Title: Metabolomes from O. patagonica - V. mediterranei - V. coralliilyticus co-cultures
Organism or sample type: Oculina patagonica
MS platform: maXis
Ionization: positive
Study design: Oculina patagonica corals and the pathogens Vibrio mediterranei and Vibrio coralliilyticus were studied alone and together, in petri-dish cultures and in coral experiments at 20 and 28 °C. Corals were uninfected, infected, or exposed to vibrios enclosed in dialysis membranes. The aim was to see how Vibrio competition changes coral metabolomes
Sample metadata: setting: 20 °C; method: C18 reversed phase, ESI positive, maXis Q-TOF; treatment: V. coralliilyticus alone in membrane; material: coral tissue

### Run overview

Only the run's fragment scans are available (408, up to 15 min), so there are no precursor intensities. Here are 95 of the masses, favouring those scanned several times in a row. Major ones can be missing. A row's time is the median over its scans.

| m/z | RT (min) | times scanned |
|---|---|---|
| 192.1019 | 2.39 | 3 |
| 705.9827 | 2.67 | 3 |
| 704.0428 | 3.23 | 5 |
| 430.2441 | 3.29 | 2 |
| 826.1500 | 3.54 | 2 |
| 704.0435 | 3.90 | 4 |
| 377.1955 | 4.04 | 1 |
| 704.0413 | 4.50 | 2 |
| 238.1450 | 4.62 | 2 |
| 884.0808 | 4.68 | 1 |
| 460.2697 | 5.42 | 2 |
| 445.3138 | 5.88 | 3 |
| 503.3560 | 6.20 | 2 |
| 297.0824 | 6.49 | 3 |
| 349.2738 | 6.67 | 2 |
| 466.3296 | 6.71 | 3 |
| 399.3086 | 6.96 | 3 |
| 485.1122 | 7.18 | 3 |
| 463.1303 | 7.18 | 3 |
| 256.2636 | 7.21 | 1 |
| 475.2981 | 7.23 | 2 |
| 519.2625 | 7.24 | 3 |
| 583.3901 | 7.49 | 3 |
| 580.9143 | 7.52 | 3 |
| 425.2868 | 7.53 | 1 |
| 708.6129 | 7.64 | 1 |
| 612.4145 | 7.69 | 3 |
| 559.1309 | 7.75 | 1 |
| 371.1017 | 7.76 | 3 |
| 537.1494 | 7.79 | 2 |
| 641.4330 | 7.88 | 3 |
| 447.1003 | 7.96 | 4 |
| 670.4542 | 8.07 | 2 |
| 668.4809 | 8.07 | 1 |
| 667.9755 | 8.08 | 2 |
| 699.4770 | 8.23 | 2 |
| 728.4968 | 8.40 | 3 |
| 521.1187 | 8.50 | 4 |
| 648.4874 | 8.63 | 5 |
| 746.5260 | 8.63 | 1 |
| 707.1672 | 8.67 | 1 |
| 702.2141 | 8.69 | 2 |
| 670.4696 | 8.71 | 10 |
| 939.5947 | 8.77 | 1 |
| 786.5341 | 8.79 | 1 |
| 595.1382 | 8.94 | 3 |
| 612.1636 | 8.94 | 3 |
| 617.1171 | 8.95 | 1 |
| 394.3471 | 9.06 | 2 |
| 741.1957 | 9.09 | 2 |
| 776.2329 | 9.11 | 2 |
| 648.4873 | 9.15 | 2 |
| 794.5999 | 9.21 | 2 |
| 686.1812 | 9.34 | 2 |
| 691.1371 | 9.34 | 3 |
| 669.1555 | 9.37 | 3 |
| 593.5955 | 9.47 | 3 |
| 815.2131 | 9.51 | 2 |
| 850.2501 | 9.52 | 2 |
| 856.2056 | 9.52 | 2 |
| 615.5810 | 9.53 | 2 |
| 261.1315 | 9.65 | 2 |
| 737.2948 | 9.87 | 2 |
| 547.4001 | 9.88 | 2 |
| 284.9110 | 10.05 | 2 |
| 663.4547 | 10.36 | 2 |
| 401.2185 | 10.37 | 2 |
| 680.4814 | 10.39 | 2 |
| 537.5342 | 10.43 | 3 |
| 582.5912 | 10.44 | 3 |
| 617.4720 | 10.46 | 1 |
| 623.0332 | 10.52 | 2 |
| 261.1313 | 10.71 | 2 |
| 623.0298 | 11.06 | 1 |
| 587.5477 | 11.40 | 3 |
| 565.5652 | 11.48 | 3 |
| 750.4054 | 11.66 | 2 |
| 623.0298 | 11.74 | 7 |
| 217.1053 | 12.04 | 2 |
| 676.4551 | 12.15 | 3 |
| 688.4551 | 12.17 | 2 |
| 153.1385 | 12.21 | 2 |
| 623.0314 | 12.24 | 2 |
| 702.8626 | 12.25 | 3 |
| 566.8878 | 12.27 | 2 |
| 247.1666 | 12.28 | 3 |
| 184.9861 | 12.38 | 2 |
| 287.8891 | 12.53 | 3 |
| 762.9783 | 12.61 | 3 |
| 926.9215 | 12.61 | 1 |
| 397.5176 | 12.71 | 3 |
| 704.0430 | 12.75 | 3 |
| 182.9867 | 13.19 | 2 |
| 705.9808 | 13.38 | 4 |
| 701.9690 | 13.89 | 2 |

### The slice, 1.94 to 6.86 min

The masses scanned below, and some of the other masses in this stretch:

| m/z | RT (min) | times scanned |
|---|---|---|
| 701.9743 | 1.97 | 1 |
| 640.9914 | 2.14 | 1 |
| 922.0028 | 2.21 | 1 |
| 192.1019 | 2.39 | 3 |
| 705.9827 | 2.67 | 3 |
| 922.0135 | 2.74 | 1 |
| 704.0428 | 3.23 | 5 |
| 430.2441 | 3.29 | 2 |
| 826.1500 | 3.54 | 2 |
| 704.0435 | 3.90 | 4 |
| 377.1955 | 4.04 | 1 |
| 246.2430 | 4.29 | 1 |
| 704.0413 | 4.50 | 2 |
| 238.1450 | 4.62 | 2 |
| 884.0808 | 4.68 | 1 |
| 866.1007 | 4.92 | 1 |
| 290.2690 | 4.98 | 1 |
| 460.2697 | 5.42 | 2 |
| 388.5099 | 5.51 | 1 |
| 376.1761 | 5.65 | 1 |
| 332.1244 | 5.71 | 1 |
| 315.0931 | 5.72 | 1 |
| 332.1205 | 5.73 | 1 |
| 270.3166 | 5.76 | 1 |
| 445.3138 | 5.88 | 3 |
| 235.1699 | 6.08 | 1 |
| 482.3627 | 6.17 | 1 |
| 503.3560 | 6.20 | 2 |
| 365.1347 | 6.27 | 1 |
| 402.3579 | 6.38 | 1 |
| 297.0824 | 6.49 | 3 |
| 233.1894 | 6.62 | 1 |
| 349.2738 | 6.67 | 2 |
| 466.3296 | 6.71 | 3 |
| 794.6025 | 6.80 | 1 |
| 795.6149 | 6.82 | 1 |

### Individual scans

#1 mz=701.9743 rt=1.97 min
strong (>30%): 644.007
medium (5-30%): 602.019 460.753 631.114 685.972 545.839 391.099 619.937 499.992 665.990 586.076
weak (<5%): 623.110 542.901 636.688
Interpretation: Ion C20H23BrFKNO18+; neutral C20H23BrFNO18, RDBE 9; structure open.
Assigned peaks: m/z 545.839 C10H6BrKNO18+; m/z 602.019 C19H22BrFNO15+ loss of CHKO3; m/z 644.007 C20H23BrNO18+ loss of FK

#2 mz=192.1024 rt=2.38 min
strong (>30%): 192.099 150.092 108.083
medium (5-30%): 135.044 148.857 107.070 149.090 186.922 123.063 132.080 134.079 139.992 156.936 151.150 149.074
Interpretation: Precursor loses C2H2O to 150.092. Small ions: 150.092 C9H12NO+.

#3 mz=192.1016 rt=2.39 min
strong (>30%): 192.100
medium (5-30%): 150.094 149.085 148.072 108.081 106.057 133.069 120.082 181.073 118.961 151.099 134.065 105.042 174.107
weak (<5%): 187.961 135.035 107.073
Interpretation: Small ions: 120.082 C8H10N+, 108.081 C7H10N+. Possible markers: 120.082 (phenylalanine immonium).

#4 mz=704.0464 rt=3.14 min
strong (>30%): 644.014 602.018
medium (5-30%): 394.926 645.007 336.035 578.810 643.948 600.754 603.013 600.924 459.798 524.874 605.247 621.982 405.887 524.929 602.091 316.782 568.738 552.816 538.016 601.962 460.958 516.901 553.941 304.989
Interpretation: C19H22ClF3N3O20+ fits the precursor's mass; [M+H]+ of C19H21ClF3N3O20. Structure not assigned.
Assigned peaks: m/z 524.874 C7HClF3N2O20+; m/z 621.982 C17H12ClF3N3O17+; m/z 644.014 C18H18ClF3NO19+ loss of CH4N2O; m/z 645.007 C17H17ClF3N2O19+ loss of C2H5NO

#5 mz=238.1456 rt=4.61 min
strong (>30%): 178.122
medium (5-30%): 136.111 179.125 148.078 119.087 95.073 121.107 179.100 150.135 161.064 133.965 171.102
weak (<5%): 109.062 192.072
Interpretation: C13H20NO3+; most likely C13H19NO3 as [M+H]+. No structure assigned. A better scan would help confirm this.
Assigned peaks: m/z 136.111 C9H14N+; m/z 171.102 C9H15O3+ loss of C4H5N; m/z 178.122 C11H16NO+ loss of C2H4O2

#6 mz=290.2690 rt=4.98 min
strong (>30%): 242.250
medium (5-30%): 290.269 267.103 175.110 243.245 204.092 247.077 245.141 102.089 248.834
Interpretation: C16H36NO3+; most likely C16H35NO3 as [M+H]+. No structure assigned.
Assigned peaks: m/z 242.250 C15H32NO+ loss of CH4O2; m/z 290.269 precursor

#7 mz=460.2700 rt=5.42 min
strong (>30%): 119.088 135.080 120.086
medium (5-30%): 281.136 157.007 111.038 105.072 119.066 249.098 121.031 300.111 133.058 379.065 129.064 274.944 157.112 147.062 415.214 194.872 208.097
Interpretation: Ion formula C26H38NO6+; adduct and structure open. A better scan would help confirm this. Some main peaks are unassigned, so the spectrum may be mixed.

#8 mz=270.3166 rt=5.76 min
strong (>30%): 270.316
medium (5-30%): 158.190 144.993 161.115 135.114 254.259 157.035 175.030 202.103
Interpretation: Tentative composition C18H40N+.

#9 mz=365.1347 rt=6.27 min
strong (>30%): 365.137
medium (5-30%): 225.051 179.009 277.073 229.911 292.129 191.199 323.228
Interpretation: Tentative composition C20H22NaO5+. This ion alone may not settle the call.

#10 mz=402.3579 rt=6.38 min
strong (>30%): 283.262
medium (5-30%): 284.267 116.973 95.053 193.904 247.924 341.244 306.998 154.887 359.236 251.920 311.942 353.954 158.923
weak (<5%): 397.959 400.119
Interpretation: Tentative composition C23H48NO4+.
Assigned peaks: m/z 283.262 C18H35O2+

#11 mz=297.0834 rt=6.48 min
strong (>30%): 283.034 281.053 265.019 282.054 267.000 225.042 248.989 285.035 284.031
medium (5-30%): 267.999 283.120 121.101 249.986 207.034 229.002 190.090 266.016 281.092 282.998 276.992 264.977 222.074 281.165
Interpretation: Likely siloxane background ion.

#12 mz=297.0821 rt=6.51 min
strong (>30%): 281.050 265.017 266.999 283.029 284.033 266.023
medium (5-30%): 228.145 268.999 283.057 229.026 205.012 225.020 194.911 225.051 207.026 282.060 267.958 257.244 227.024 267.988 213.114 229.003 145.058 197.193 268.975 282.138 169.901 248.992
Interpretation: Likely siloxane background ion. A better scan would help confirm this.

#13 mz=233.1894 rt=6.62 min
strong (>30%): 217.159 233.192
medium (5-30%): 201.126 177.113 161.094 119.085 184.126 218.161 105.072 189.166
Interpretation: Tentative composition C16H25O+. A better scan would help confirm this.
Assigned peaks: m/z 119.085 C9H11+; m/z 217.159 C15H21O+ loss of CH4; m/z 233.192 precursor
Possible structures for C16H24O [M+H]+ (probability): 0.24 1-(2,6,6-Trimethyl-2-cyclohexen-1-yl)-1,6-heptadien-3-one, C=CCCC(=O)C=CC1C(C)=CCCC1(C)C; 0.76 not listed

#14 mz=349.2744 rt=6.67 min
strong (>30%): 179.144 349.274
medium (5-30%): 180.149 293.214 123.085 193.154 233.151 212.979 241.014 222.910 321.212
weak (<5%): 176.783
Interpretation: Ion formula C22H37O3+; adduct and structure open. A better scan would help confirm this.
Assigned peaks: m/z 179.144 C12H19O+; m/z 349.274 precursor
Possible structures for C22H36O3 [M+H]+ (probability): 0.15 CCCC=Cc1oc(CCCCCCCCCCC(=O)O)c(C)c1C; 0.10 12,15-Epoxy-13,14-dimethyleicosa-10,12,14-trienoic acid, CCCCCc1oc(C=CCCCCCCCCC(=O)O)c(C)c1C; 0.04 6,13-dihydroxy-19-methylhenicosa-7,9,11,17-tetraen-2-one, CCC(C)C=CCCCC(O)C=CC=CC=CC(O)CCCC(C)=O; 0.71 not listed

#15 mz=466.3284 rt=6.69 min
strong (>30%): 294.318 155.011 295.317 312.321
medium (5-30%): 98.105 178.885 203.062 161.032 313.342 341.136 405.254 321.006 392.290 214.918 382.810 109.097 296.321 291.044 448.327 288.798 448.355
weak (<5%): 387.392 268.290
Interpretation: Ion formula C23H49NO6P+; adduct and structure open. A better scan would help confirm this.

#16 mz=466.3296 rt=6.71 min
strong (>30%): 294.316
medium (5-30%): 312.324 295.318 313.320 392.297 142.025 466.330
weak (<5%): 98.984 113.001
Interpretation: C23H49NO6P+; most likely C23H48NO6P as [M+H]+. No structure assigned. Class: Glycerophospholipids.
Assigned peaks: m/z 98.984 H4O4P+; m/z 113.001 CH6O4P+; m/z 294.316 C20H40N+; m/z 312.324 C20H42NO+; m/z 466.330 precursor
Possible structures for C23H48NO6P [M+H]+ (probability): 0.09 CCCCCCCCC=CCCCCCCCCNCCOP(=O)(O)OCC(O)CO (in silico); 0.91 not listed

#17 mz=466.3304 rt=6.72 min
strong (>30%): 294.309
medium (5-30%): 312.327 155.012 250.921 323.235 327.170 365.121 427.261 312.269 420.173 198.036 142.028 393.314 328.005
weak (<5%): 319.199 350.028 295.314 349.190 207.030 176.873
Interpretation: C23H49NO6P+; most likely C23H48NO6P as [M+H]+. No structure assigned.

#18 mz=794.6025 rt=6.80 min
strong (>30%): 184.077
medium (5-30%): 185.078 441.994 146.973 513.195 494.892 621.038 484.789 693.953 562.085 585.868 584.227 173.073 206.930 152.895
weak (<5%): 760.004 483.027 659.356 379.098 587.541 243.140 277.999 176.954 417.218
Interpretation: C46H85NO7P+; most likely C46H84NO7P as [M+H]+. No structure assigned. Class: Glycerophospholipids.
Assigned peaks: m/z 184.077 C12H10NO+; m/z 243.140 C16H19O2+; m/z 587.541 C39H71O3+

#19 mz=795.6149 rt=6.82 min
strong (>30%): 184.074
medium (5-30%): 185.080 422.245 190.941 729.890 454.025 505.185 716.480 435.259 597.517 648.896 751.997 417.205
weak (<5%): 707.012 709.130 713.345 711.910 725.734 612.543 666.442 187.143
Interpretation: Tentatively the lipid PC O-38:5 (C46H84NO7P, [M+H]+). The selected precursor is its M+1 isotope peak.

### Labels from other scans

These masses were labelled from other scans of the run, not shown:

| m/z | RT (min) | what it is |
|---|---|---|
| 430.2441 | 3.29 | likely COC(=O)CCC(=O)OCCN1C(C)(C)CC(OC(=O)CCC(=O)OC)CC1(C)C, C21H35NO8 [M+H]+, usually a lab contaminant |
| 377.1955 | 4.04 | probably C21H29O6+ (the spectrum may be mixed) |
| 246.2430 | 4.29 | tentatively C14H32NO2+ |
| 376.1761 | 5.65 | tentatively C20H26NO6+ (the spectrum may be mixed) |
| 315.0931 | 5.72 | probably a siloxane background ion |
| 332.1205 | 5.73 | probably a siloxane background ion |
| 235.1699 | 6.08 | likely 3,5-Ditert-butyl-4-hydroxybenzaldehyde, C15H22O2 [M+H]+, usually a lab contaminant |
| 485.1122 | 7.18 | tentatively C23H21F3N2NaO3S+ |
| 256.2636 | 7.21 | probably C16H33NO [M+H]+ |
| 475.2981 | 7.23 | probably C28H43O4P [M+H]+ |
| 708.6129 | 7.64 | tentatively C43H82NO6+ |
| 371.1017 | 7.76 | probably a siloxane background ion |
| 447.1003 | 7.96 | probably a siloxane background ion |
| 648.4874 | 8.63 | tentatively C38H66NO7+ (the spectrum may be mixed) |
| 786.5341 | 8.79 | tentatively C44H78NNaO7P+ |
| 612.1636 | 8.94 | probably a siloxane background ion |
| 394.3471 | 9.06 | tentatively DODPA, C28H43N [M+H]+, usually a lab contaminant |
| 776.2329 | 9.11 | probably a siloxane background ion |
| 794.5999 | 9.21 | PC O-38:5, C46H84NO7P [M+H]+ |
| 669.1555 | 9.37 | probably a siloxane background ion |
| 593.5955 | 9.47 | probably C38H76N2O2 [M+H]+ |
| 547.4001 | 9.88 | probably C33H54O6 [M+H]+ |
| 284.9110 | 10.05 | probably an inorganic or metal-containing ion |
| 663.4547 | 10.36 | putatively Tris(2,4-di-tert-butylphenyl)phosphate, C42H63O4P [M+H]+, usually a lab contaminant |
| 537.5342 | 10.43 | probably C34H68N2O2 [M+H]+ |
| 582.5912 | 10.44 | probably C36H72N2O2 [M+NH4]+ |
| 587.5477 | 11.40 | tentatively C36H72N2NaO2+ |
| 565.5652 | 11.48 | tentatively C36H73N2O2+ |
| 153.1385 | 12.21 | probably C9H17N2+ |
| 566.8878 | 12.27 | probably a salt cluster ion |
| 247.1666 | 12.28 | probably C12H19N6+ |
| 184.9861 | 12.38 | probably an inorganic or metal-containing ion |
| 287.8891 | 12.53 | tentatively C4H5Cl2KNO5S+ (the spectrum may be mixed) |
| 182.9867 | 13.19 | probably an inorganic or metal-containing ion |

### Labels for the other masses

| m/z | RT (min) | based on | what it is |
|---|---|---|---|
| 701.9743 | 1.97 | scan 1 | C20H23BrFKNO18+ |
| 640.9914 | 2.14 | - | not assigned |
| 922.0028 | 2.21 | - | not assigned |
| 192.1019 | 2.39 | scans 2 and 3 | not assigned |
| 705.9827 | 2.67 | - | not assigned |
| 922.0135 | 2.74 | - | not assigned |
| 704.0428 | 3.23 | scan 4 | probably C19H21ClF3N3O20 [M+H]+ |
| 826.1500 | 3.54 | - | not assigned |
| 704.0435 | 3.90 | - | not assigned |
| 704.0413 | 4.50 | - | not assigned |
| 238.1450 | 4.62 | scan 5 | probably C13H19NO3 [M+H]+ |
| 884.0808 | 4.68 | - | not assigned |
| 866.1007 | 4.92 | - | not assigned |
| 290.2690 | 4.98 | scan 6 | probably C16H35NO3 [M+H]+ |
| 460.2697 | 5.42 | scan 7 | probably C26H38NO6+ (the spectrum may be mixed) |
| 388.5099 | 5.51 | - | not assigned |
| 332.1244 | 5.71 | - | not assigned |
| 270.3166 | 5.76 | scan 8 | tentatively C18H40N+ |
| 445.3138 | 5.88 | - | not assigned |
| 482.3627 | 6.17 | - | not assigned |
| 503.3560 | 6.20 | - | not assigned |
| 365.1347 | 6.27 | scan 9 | tentatively C20H22NaO5+ |
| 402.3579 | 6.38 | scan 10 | tentatively C23H48NO4+ |
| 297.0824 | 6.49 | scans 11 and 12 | probably a siloxane background ion |
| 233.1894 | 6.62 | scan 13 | tentatively C16H25O+ |
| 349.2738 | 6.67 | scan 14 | probably C22H37O3+ |
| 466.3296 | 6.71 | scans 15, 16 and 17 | probably C23H48NO6P [M+H]+ |
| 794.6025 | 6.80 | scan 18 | probably C46H84NO7P [M+H]+ |
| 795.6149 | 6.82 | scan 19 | perhaps an isotope peak of C46H85NO7P+ |
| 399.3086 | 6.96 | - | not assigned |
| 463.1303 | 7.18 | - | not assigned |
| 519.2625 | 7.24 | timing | probably [M+2Na-H]+ of the molecule that gives 475.2981 (C28H43O4P) |
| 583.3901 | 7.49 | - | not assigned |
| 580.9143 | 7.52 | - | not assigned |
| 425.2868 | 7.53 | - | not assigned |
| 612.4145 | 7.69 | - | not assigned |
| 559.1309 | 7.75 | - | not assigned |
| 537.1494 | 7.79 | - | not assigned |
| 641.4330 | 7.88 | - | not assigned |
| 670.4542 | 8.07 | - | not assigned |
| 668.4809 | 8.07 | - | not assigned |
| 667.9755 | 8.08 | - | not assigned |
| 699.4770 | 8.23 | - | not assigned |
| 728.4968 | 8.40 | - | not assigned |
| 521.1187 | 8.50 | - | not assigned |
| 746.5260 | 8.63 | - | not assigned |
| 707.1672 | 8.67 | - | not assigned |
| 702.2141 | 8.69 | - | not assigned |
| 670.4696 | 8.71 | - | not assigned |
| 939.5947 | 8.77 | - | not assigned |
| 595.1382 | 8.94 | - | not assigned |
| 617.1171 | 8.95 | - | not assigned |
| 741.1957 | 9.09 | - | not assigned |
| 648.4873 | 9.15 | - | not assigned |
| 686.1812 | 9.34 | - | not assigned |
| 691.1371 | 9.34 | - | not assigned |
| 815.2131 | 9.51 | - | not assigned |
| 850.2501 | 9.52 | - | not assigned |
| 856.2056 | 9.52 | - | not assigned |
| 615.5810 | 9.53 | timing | probably [M+Na]+ of the molecule that gives 593.5955 (C38H76N2O2) |
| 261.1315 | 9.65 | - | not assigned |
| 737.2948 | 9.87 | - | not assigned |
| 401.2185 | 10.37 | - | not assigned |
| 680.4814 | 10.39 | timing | probably [M+NH4]+ of the molecule that gives 663.4547 (putatively Tris(2,4-di-tert-butylphenyl)phosphate), usually a lab contaminant |
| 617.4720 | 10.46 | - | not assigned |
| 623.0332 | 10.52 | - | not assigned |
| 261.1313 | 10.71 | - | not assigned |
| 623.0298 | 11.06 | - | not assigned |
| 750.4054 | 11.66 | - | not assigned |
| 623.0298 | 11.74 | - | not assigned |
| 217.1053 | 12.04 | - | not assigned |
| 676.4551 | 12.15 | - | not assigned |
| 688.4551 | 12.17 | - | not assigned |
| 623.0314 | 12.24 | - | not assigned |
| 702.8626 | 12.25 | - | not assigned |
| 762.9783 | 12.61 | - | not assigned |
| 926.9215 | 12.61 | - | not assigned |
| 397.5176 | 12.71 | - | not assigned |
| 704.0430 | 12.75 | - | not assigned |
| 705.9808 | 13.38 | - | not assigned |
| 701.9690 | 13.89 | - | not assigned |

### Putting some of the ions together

- At 7.23 min, 2 masses probably come from one molecule, C28H43O4P: 475.2981 [M+H]+ and 519.2625 [M+2Na-H]+.
- At 9.47 min, 2 masses probably come from one molecule, C38H76N2O2: 593.5955 [M+H]+ and 615.5810 [M+Na]+.
- At 10.36 min, 2 masses probably come from one molecule, putatively Tris(2,4-di-tert-butylphenyl)phosphate (C42H63O4P), usually a lab contaminant: 663.4547 [M+H]+ and 680.4814 [M+NH4]+.